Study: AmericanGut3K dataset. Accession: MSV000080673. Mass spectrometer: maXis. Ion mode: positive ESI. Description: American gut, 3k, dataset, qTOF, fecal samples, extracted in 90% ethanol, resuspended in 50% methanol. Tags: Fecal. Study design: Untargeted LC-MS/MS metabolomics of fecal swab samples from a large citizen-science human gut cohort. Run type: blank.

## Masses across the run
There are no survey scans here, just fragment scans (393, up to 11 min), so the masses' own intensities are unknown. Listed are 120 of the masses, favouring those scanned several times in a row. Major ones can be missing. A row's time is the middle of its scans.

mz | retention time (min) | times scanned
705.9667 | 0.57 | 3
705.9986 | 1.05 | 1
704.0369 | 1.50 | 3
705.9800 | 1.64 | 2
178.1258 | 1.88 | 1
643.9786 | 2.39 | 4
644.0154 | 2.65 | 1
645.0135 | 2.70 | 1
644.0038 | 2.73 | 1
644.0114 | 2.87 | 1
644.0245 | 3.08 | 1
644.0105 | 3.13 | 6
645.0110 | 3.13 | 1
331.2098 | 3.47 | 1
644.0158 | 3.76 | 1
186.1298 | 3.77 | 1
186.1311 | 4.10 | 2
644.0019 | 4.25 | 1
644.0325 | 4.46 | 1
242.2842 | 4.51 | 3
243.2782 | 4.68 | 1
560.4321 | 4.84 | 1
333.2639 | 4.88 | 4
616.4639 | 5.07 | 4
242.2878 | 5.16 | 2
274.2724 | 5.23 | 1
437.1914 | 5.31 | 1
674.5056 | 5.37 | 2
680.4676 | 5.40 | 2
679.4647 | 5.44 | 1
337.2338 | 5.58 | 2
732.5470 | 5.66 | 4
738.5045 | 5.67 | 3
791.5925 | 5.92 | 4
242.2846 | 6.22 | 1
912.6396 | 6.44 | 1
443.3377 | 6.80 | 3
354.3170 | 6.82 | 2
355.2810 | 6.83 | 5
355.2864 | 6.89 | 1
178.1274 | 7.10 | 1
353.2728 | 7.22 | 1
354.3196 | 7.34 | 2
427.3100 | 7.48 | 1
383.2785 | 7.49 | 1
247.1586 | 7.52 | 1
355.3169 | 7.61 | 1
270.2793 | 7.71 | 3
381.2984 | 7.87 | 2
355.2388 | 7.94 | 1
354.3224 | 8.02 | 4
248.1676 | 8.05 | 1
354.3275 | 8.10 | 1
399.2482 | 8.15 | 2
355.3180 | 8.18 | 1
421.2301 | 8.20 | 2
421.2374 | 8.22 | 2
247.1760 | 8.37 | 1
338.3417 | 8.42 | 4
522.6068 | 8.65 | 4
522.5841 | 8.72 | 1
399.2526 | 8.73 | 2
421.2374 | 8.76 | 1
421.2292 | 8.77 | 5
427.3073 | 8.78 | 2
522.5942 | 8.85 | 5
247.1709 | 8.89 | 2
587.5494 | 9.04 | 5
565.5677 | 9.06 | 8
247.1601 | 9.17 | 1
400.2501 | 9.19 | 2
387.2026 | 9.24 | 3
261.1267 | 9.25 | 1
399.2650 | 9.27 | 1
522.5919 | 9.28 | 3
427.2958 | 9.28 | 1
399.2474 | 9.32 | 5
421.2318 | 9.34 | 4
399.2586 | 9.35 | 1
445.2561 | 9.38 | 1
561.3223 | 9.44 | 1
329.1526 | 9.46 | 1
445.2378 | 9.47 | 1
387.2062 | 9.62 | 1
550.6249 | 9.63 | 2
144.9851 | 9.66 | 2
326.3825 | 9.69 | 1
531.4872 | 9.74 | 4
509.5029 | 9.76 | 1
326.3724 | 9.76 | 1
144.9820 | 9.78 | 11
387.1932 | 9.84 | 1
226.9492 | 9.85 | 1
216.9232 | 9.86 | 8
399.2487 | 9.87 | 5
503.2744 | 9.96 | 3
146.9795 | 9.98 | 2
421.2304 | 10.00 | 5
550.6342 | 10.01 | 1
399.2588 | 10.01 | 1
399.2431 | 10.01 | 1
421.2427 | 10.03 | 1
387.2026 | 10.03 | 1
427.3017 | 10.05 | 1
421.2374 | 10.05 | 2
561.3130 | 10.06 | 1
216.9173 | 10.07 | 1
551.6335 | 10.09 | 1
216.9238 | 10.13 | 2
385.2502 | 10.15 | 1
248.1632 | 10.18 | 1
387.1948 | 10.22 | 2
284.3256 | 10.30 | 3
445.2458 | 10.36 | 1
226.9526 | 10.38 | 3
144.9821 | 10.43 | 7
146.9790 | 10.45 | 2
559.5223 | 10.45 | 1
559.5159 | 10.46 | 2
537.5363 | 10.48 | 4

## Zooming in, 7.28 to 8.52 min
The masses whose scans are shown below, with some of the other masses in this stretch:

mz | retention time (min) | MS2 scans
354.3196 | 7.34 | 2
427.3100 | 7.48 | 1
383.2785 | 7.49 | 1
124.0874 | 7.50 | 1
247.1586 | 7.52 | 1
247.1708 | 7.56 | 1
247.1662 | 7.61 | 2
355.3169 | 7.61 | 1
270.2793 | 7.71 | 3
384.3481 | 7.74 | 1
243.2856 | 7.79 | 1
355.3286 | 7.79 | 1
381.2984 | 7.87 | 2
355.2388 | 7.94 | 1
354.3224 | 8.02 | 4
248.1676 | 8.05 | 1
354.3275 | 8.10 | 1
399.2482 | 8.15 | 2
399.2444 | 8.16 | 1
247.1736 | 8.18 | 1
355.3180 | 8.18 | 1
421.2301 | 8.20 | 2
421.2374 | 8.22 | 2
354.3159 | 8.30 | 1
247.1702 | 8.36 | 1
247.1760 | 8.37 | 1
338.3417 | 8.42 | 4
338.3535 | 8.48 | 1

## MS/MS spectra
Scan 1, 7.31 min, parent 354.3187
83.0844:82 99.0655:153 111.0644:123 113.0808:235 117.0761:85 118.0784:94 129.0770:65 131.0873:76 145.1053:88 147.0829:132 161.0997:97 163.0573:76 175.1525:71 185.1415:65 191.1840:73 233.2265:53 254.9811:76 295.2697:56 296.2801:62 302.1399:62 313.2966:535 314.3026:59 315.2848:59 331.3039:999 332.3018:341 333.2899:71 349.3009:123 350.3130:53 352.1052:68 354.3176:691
Fragments with one fitting formula: 99.0655 C3H7N4+, 83.0844 C6H11+.

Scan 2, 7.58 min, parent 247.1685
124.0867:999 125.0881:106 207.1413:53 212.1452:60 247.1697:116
Tentative composition C16H23O2+. A better scan would help confirm this. Much of the strong signal is not assigned to this ion.

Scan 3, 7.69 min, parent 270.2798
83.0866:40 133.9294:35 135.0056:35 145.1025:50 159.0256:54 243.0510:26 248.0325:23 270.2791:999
Tentative composition C17H36NO+. A better scan would help confirm this.

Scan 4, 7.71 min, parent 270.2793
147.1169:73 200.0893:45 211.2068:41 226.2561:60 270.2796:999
Ion formula C17H36NO+; adduct and structure open.

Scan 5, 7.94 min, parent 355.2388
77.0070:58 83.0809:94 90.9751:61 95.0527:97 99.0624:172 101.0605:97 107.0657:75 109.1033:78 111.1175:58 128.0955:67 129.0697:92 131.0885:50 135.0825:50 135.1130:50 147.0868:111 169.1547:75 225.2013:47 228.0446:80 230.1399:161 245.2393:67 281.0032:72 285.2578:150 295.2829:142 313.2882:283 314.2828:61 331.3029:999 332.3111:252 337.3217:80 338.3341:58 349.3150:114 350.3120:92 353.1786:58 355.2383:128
Fragments with one fitting formula: 129.0697 C10H9+, 111.1175 C8H15+, 101.0605 C5H9O2+.

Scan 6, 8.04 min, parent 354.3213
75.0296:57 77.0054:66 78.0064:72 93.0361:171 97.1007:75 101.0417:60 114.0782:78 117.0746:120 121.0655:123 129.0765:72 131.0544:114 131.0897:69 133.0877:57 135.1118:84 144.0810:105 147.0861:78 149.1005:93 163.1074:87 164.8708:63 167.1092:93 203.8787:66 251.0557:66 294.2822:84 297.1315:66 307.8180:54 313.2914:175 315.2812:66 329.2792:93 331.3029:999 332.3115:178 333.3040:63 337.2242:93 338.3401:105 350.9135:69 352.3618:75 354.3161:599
Fragments with one fitting formula: 144.0810 C10H10N+, 135.1118 C5H15N2O2+, 121.0655 C8H9O+, 97.1007 C7H13+.

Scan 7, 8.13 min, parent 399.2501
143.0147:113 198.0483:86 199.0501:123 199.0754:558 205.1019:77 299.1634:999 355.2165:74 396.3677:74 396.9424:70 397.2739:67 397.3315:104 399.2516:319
[M+H]+ of C18H39O7P; best candidate, uncertain: Tri(butoxyethyl)phosphate, CCCCOCCOP(=O)(OCCOCCCC)OCCOCCCC.

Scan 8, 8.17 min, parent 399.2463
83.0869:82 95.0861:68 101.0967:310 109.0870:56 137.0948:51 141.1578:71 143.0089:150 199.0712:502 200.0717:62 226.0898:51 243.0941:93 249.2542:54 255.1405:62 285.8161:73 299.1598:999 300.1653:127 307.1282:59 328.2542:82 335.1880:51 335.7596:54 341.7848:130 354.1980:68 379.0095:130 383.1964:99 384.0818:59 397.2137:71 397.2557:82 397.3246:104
Fragments with one fitting formula: 101.0967 C6H13O+, 95.0861 C7H11+. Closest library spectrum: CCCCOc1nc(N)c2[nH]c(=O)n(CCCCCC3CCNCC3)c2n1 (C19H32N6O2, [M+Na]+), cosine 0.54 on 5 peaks; too weak to name it.

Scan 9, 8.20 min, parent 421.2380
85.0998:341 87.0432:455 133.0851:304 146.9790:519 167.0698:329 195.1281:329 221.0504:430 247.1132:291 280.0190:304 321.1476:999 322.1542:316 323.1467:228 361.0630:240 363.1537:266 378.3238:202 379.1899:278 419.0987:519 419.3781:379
Precursor loses C3H6 to 379.1899. Fragments with one fitting formula: 87.0432 C4H7O2+.

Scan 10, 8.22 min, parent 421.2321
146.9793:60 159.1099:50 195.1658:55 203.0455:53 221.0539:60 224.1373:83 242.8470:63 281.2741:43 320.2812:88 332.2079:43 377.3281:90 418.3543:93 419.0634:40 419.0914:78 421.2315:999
Comes out with scan 7, and the two masses fit one molecule, C18H39O7P, as [M+H]+ there and [M+Na]+ here. The ion is then C18H39NaO7P+.

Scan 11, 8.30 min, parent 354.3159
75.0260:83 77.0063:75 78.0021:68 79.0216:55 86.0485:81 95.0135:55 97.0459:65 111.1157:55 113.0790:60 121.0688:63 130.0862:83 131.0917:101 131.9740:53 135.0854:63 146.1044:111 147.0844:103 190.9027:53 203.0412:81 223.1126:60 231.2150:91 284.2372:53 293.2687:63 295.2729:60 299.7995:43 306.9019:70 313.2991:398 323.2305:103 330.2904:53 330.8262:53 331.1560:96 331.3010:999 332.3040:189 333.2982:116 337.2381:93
Fragments with one fitting formula: 111.1157 C8H15+, 95.0135 C5H3O2+.

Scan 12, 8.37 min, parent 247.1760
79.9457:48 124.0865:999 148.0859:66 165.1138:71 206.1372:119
Formula candidates: C10H23N4O3+, score 0.32.

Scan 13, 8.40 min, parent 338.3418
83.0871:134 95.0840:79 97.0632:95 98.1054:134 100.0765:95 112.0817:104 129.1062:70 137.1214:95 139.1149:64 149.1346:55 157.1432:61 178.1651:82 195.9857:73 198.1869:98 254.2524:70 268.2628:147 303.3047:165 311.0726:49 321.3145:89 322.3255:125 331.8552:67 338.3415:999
Likely formula C22H43NO ([M+H]+, ion C22H44NO+).

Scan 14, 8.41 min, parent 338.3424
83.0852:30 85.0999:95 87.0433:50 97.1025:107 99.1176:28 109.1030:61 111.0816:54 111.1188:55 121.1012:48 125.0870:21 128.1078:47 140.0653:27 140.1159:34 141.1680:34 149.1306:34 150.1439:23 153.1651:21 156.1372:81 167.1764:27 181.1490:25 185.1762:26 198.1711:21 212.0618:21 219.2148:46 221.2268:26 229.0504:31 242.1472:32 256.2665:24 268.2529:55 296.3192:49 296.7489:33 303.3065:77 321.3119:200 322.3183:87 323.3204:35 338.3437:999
Fragments with one fitting formula: 121.1012 C9H13+, 99.1176 C7H15+, 87.0433 C4H7O2+, 83.0852 C6H11+.

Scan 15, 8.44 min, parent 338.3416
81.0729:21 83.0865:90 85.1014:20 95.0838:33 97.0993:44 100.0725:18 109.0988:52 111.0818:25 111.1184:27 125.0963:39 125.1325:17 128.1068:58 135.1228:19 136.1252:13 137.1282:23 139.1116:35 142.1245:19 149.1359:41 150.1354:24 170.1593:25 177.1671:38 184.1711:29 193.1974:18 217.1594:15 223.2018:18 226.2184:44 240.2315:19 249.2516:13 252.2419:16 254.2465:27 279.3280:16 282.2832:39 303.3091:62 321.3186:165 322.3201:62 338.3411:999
Ion formula C22H44NO+; adduct and structure open. A better scan would help confirm this.

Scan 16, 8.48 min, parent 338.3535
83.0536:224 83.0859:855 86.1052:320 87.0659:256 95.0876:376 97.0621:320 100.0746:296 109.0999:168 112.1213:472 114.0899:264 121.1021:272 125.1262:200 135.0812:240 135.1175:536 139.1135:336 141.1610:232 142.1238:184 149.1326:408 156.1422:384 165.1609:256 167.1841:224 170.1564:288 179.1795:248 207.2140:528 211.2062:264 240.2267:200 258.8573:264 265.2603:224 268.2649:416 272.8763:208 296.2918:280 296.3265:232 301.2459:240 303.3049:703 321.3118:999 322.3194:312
Fragments with one fitting formula: 135.1175 C10H15+, 83.0859 C6H11+.

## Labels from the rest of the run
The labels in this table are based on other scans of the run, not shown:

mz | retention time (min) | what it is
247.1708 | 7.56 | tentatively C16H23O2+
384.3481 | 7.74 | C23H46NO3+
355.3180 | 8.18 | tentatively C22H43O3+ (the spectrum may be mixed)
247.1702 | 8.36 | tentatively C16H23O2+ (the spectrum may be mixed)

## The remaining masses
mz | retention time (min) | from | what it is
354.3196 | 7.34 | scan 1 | unknown
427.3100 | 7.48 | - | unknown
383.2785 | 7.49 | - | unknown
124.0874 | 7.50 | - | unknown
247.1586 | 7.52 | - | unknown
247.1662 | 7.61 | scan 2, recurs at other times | tentatively C16H23O2+ (the spectrum may be mixed) (perhaps background, or a peak's tail)
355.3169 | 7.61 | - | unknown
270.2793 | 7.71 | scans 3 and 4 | tentatively C17H36NO+
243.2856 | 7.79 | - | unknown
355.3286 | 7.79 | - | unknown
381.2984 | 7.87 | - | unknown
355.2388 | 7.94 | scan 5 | unknown
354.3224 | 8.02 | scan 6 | unknown
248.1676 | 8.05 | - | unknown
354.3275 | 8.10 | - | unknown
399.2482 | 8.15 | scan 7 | tentatively Tri(butoxyethyl)phosphate, C18H39O7P [M+H]+, usually a lab contaminant
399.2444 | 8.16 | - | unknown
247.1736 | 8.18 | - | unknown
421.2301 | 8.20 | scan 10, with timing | probably [M+Na]+ of the molecule that gives 399.2482 (tentatively Tri(butoxyethyl)phosphate), usually a lab contaminant
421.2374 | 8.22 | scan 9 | unknown
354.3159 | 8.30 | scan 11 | unknown
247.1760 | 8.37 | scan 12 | unknown
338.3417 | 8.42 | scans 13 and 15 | probably C22H43NO [M+H]+
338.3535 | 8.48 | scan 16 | unknown

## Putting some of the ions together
- At 8.15 min, 2 masses probably come from one molecule, tentatively Tri(butoxyethyl)phosphate (C18H39O7P), usually a lab contaminant: 399.2482 [M+H]+ and 421.2301 [M+Na]+.